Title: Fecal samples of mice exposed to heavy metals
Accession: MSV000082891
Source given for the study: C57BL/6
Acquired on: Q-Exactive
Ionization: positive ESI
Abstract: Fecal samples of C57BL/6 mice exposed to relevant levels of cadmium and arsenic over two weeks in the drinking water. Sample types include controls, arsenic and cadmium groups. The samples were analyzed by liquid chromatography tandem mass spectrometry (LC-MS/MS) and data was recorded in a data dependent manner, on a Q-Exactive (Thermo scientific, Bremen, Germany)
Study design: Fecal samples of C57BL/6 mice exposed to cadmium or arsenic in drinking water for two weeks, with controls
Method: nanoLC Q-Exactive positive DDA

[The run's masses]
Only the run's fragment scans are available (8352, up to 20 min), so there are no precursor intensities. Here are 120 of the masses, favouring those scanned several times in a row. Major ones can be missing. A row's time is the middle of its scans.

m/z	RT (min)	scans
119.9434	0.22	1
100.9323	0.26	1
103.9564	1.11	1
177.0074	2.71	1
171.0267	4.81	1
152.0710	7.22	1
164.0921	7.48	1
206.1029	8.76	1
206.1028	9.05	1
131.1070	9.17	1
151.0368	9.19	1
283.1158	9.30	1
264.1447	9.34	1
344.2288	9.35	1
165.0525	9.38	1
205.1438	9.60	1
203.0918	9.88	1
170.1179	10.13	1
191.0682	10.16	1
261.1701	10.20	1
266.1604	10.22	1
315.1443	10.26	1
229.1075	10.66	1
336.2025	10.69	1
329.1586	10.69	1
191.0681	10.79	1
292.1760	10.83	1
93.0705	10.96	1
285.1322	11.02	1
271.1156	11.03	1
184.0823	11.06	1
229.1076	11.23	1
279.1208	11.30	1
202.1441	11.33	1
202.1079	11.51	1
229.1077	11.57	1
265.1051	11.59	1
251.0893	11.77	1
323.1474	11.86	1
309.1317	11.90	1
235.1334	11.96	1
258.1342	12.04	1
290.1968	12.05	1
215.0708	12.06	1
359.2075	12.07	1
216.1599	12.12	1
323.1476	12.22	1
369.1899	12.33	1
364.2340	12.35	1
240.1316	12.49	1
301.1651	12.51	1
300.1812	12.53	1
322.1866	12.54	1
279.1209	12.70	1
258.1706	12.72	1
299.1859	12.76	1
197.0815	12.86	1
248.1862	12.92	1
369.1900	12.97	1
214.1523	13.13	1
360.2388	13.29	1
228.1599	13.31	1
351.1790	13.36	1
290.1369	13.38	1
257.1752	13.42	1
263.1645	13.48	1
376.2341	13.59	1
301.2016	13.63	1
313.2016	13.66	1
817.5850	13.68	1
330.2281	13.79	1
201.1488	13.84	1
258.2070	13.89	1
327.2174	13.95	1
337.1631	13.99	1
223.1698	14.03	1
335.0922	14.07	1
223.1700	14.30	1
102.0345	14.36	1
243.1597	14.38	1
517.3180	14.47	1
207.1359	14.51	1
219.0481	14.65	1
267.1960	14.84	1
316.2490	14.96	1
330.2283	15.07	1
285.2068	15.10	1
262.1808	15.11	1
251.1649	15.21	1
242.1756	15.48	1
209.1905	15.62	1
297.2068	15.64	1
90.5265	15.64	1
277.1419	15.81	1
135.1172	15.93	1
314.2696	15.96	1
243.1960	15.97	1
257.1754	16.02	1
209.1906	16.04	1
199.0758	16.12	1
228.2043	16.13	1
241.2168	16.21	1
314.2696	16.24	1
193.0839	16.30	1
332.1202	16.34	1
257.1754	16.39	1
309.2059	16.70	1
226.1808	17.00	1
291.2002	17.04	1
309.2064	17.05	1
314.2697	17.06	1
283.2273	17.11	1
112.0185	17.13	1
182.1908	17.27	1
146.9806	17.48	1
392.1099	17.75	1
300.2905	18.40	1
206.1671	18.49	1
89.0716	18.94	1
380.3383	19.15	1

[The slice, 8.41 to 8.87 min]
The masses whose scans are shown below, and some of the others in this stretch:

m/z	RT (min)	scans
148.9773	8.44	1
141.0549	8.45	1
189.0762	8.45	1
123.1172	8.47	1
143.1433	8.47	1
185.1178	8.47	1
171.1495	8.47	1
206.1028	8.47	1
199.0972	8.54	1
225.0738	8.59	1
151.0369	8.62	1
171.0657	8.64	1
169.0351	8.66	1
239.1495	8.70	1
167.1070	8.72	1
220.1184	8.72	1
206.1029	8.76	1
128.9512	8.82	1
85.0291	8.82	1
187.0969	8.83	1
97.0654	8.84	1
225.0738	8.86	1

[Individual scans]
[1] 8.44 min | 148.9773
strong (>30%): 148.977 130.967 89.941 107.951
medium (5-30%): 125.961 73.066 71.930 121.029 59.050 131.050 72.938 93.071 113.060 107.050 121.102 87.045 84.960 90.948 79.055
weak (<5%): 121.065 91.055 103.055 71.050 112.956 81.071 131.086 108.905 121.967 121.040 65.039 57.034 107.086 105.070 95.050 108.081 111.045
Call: Reads as iron adduct ion (FeC2H7NO3+). Estimated probability 0.97.

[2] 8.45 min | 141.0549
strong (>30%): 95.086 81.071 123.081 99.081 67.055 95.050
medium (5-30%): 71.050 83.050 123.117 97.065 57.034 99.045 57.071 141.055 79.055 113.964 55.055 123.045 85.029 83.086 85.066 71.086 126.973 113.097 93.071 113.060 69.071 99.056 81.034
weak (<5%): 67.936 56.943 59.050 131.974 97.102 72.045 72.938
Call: Composition C7H9O3+; not identified further. Estimated probability 1.00.
Peak assignments:
141.055: precursor
123.045: C7H7O2+ (H2O lost)
113.060: C6H9O2+ (CO lost)
99.045: C5H7O2+ (C2H2O lost)
97.065: C6H9O+ (CO2 lost)
95.050: C6H7O+ (CH2O2 lost)
85.066: C5H9O+ (C2O2 lost)
85.029: C4H5O2+ (C3H4O lost)
83.050: C5H7O+ (C2H2O2 lost)
81.034: C5H5O+ (C2H4O2 lost)
79.055: C6H7+ (CH2O3 lost)
71.050: C4H7O+ (C3H2O2 lost)
69.071: C5H9+ (C2O3 lost)
67.055: C5H7+ (C2H2O3 lost)
57.071: C4H9+ (C3O3 lost)
57.034: C3H5O+ (C4H4O2 lost)
55.055: C4H7+ (C3H2O3 lost)

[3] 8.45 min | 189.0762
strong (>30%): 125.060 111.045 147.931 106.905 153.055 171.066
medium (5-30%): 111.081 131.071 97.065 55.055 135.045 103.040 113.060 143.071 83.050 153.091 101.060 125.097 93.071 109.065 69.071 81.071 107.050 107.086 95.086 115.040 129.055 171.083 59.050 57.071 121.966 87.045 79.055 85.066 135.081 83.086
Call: Composition C8H13O5+; not identified further. Estimated probability 1.00.
Peak assignments:
171.066: C8H11O4+ (H2O lost)
153.055: C8H9O3+ (2 H2O lost)
143.071: C7H11O3+ (CH2O2 lost)
135.045: C8H7O2+ (3 H2O lost)
131.071: C6H11O3+ (C2H2O2 lost)
129.055: C6H9O3+ (C2H4O2 lost)
125.060: C7H9O2+ (CH2O2 + H2O lost)
115.040: C5H7O3+ (C3H6O2 lost)
113.060: C6H9O2+ (C2H4O3 lost)
111.081: C7H11O+ (CH2O4 lost)
111.045: C6H7O2+ (C2H6O3 lost)
109.065: C7H9O+ (CH4O4 lost)
107.050: C7H7O+
103.040: C4H7O3+ (C4H6O2 lost)
101.060: C5H9O2+ (C3H4O3 lost)
97.065: C6H9O+ (C2H4O4 lost)
93.071: C7H9+ (CH4O5 lost)
87.045: C4H7O2+
85.066: C5H9O+
83.086: C6H11+
83.050: C5H7O+
81.071: C6H9+
79.055: C6H7+
69.071: C5H9+
59.050: C3H7O+
57.071: C4H9+
55.055: C4H7+

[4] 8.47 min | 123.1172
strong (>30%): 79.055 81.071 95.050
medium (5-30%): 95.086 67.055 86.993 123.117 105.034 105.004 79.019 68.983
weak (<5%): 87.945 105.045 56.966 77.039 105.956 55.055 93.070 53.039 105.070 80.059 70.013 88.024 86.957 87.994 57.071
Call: Composition C9H15+; not identified further. This scan alone may not settle the call. Estimated probability 0.98.
Peak assignments:
123.117: precursor
95.086: C7H11+ (C2H4 lost)
81.071: C6H9+ (C3H6 lost)
79.055: C6H7+ (C3H8 lost)
67.055: C5H7+ (C4H8 lost)

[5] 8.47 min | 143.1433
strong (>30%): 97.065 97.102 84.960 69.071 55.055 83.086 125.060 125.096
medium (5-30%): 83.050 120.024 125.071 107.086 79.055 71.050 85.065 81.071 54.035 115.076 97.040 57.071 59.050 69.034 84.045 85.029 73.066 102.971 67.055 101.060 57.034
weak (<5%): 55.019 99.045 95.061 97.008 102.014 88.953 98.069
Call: Ion C9H19O+, likely [M+H]+ of C9H18O; structure open.

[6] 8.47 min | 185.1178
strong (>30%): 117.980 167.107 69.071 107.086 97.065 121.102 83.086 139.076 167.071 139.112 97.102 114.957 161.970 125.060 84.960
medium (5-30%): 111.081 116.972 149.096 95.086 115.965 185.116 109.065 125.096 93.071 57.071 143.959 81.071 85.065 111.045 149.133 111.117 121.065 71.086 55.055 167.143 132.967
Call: Ion C10H17O3+, likely [M+H]+ of C10H16O3; structure open. Estimated probability 0.93.
Peak assignments:
185.116: precursor
167.107: C10H15O2+ (H2O lost)
149.096: C10H13O+ (2 H2O lost)
139.112: C9H15O+ (CH2O2 lost)
139.076: C8H11O2+ (C2H6O lost)
125.096: C8H13O+ (C2H4O2 lost)
125.060: C7H9O2+ (C3H8O lost)
121.102: C9H13+ (CH2O2 + H2O lost)
121.065: C8H9O+
111.117: C8H15+ (C2H2O3 lost)
111.081: C7H11O+ (C3H6O2 lost)
111.045: C6H7O2+ (C4H10O lost)
109.065: C7H9O+ (C3H8O2 lost)
107.086: C8H11+ (C2H6O3 lost)
97.102: C7H13+ (C3H4O3 lost)
97.065: C6H9O+ (C4H8O2 lost)
95.086: C7H11+ (C3H6O3 lost)
93.071: C7H9+ (C3H8O3 lost)
85.065: C5H9O+
83.086: C6H11+
81.071: C6H9+
71.086: C5H11+
69.071: C5H9+
57.071: C4H9+
55.055: C4H7+

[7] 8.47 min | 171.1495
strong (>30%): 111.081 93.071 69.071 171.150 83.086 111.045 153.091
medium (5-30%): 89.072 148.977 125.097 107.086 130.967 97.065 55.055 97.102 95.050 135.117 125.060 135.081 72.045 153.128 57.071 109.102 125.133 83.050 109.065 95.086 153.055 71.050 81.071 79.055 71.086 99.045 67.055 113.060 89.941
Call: Tentative composition C9H19N2O+. Possibly formed in the source. Estimated probability 0.84.
Peak assignments:
171.150: precursor
125.097: C8H13O+ (CH6N2 lost)
111.081: C7H11O+ (C2H8N2 lost)
109.102: C8H13+ (CH6N2O lost)
107.086: C8H11+
97.102: C7H13+ (C2H6N2O lost)
97.065: C6H9O+ (C3H10N2 lost)
95.086: C7H11+ (C2H8N2O lost)
93.071: C7H9+
89.072: C3H9N2O+ (C6H10 lost)
83.086: C6H11+ (C3H8N2O lost)
83.050: C5H7O+ (C4H12N2 lost)
81.071: C6H9+ (C3H10N2O lost)
79.055: C6H7+
72.045: C3H6NO+ (C6H13N lost)
71.086: C5H11+
71.050: C4H7O+
69.071: C5H9+
67.055: C5H7+
57.071: C4H9+
55.055: C4H7+

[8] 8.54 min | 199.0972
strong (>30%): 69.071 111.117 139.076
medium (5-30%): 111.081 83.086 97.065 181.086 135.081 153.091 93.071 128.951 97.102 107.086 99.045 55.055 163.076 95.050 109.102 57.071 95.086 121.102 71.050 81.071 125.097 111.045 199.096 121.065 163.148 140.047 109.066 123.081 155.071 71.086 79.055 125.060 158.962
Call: Composition C10H15O4+; not identified further. Estimated probability 1.00.
Peak assignments:
199.096: precursor
181.086: C10H13O3+ (H2O lost)
163.076: C10H11O2+ (2 H2O lost)
155.071: C8H11O3+ (C2H4O lost)
153.091: C9H13O2+ (CH2O2 lost)
139.076: C8H11O2+ (C2H4O2 lost)
135.081: C9H11O+ (CH2O2 + H2O lost)
125.097: C8H13O+ (C2H2O3 lost)
125.060: C7H9O2+ (C3H6O2 lost)
121.102: C9H13+ (CH2O4 lost)
121.065: C8H9O+ (C2H6O3 lost)
111.117: C8H15+ (C2O4 lost)
111.081: C7H11O+ (C3H4O3 lost)
111.045: C6H7O2+ (C4H8O2 lost)
109.102: C8H13+ (C2H2O4 lost)
109.066: C7H9O+ (C3H6O3 lost)
107.086: C8H11+ (C2H4O4 lost)
99.045: C5H7O2+
97.102: C7H13+
97.065: C6H9O+
95.086: C7H11+
95.050: C6H7O+
93.071: C7H9+
83.086: C6H11+
81.071: C6H9+
79.055: C6H7+
71.086: C5H11+
71.050: C4H7O+
69.071: C5H9+
57.071: C4H9+
55.055: C4H7+

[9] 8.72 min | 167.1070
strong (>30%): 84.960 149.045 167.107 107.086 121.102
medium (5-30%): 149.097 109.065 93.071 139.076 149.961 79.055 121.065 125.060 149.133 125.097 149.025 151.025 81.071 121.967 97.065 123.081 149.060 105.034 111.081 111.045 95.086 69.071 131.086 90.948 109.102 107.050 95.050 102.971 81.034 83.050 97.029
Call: Ion C10H15O2+, likely [M+H]+ of C10H14O2; structure open. Estimated probability 0.75.
Peak assignments:
167.107: precursor
149.097: C10H13O+ (H2O lost)
139.076: C8H11O2+ (C2H4 lost)
131.086: C10H11+ (2 H2O lost)
125.097: C8H13O+ (C2H2O lost)
125.060: C7H9O2+ (C3H6 lost)
121.102: C9H13+ (CH2O2 lost)
121.065: C8H9O+ (C2H6O lost)
111.081: C7H11O+ (C3H4O lost)
111.045: C6H7O2+ (C4H8 lost)
109.102: C8H13+ (C2H2O2 lost)
109.065: C7H9O+ (C3H6O lost)
107.086: C8H11+ (C2H4O2 lost)
107.050: C7H7O+ (C3H8O lost)
105.034: C7H5O+
97.065: C6H9O+ (C4H6O lost)
97.029: C5H5O2+ (C5H10 lost)
95.086: C7H11+ (C3H4O2 lost)
95.050: C6H7O+ (C4H8O lost)
93.071: C7H9+ (C3H6O2 lost)
83.050: C5H7O+ (C5H8O lost)
81.071: C6H9+ (C4H6O2 lost)
81.034: C5H5O+ (C5H10O lost)
79.055: C6H7+ (C4H8O2 lost)
69.071: C5H9+ (C5H6O2 lost)

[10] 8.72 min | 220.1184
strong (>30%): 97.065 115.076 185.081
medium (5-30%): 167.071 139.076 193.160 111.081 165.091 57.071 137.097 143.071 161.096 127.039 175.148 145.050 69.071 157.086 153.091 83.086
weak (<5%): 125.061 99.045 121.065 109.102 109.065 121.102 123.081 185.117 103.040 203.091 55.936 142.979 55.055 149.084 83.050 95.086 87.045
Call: Ion C9H18NO5+, likely [M+NH4]+ of C9H14O5; structure open. Estimated probability 0.99.
Peak assignments:
185.081: C9H13O4+ (H2O + NH3 lost)
167.071: C9H11O3+ (2 H2O + NH3 lost)
157.086: C8H13O3+ (CH5NO2 lost)
145.050: C6H9O4+ (C3H9NO lost)
143.071: C7H11O3+ (C2H7NO2 lost)
139.076: C8H11O2+
127.039: C6H7O3+
125.061: C7H9O2+
121.065: C8H9O+
115.076: C6H11O2+
111.081: C7H11O+
109.102: C8H13+
99.045: C5H7O2+
97.065: C6H9O+
83.086: C6H11+
69.071: C5H9+
57.071: C4H9+

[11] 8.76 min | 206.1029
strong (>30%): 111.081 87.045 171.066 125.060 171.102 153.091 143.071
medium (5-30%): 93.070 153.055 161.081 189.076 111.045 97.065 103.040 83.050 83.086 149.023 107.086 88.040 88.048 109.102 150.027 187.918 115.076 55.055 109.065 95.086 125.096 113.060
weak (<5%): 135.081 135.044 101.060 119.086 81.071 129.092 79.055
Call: Ion C8H16NO5+, likely [M+NH4]+ of C8H12O5; structure open. Estimated probability 0.83.
Peak assignments:
171.066: C8H11O4+ (H2O + NH3 lost)
161.081: C7H13O4+ (CH3NO lost)
153.055: C8H9O3+ (2 H2O + NH3 lost)
143.071: C7H11O3+ (CH5NO2 lost)
135.044: C8H7O2+
129.092: C7H13O2+ (CH3NO3 lost)
125.060: C7H9O2+
115.076: C6H11O2+ (C2H5NO3 lost)
113.060: C6H9O2+ (C2H7NO3 lost)
111.081: C7H11O+ (CH5NO4 lost)
111.045: C6H7O2+
109.065: C7H9O+
103.040: C4H7O3+
101.060: C5H9O2+
97.065: C6H9O+
95.086: C7H11+
93.070: C7H9+
87.045: C4H7O2+
83.086: C6H11+
83.050: C5H7O+
81.071: C6H9+
79.055: C6H7+
55.055: C4H7+

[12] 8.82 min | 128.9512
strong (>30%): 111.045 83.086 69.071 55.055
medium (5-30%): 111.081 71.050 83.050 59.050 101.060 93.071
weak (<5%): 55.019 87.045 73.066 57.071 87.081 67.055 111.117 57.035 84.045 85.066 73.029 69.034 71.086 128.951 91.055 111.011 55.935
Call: Tentative composition C2H3Cl2O2+. The call may need more than this one scan. Some main peaks are unassigned, so the spectrum may be mixed.

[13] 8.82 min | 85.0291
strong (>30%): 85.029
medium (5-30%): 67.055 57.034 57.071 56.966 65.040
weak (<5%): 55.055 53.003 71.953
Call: Ion C4H5O2+, likely [M+H]+ of C4H4O2; structure open.

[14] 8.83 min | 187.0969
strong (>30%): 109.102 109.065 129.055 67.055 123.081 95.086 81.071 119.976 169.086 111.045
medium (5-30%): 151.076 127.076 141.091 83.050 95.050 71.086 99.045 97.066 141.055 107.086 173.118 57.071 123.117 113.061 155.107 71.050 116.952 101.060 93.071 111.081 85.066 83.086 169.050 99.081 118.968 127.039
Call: Composition C9H15O4+; not identified further. Estimated probability 1.00.
Peak assignments:
169.086: C9H13O3+ (H2O lost)
151.076: C9H11O2+ (2 H2O lost)
141.091: C8H13O2+ (CH2O2 lost)
141.055: C7H9O3+ (C2H6O lost)
129.055: C6H9O3+ (C3H6O lost)
127.076: C7H11O2+ (C2H4O2 lost)
127.039: C6H7O3+ (C3H8O lost)
113.061: C6H9O2+ (C3H6O2 lost)
111.081: C7H11O+ (C2H4O3 lost)
111.045: C6H7O2+ (C3H8O2 lost)
109.102: C8H13+ (CH2O4 lost)
109.065: C7H9O+ (C2H6O3 lost)
107.086: C8H11+ (CH4O4 lost)
101.060: C5H9O2+ (C4H6O2 lost)
99.081: C6H11O+ (C3H4O3 lost)
99.045: C5H7O2+ (C4H8O2 lost)
97.066: C6H9O+ (C3H6O3 lost)
95.086: C7H11+ (C2H4O4 lost)
95.050: C6H7O+ (C3H8O3 lost)
93.071: C7H9+ (C2H6O4 lost)
85.066: C5H9O+
83.086: C6H11+
83.050: C5H7O+
81.071: C6H9+
71.086: C5H11+
71.050: C4H7O+
67.055: C5H7+
57.071: C4H9+

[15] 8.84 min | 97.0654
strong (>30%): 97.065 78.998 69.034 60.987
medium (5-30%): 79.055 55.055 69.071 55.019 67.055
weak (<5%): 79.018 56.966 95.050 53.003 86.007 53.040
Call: Tentative composition C6H9O+. This ion alone may not settle the call. Estimated probability 0.88.
Peak assignments:
97.065: precursor
79.055: C6H7+ (H2O lost)
69.071: C5H9+ (CO lost)
69.034: C4H5O+ (C2H4 lost)
67.055: C5H7+ (CH2O lost)
55.055: C4H7+ (C2H2O lost)
55.019: C3H3O+ (C3H6 lost)
53.003: C3HO+ (C3H8 lost)

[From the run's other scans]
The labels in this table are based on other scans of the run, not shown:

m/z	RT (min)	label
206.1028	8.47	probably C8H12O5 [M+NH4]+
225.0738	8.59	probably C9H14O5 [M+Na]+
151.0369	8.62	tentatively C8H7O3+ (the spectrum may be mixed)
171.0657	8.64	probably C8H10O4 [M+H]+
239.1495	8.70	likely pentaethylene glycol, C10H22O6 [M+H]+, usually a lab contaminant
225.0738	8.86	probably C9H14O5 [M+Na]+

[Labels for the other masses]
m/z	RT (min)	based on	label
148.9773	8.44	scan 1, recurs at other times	probably an iron adduct ion (perhaps background, or a peak's tail)
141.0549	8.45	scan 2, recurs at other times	C7H9O3+ (perhaps background, or a peak's tail)
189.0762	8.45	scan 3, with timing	probably [M+H]+ of the molecule that gives 206.1028 (C8H12O5)
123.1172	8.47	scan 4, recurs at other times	probably C9H15+ (perhaps background, or a peak's tail)
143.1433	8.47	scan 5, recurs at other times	probably C9H18O [M+H]+ (perhaps background, or a peak's tail)
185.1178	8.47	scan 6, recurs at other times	probably C10H16O3 [M+H]+ (perhaps background, or a peak's tail)
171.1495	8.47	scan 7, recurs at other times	tentatively C9H19N2O+ (perhaps background, or a peak's tail)
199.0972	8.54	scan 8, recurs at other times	C10H15O4+ (perhaps background, or a peak's tail)
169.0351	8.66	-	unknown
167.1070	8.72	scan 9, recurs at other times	probably C10H14O2 [M+H]+ (perhaps background, or a peak's tail)
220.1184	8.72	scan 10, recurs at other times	probably C9H14O5 [M+NH4]+ (perhaps background, or a peak's tail)
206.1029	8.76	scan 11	probably C8H12O5 [M+NH4]+
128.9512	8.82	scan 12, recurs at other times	tentatively C2H3Cl2O2+ (the spectrum may be mixed) (perhaps background, or a peak's tail)
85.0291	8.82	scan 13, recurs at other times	probably C4H4O2 [M+H]+ (perhaps background, or a peak's tail)
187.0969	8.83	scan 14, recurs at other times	C9H15O4+ (perhaps background, or a peak's tail)
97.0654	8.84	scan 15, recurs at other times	tentatively C6H9O+ (perhaps background, or a peak's tail)

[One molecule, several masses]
- At 8.47 min, 2 masses probably come from one molecule, C8H12O5: 206.1028 [M+NH4]+ and 189.0762 [M+H]+.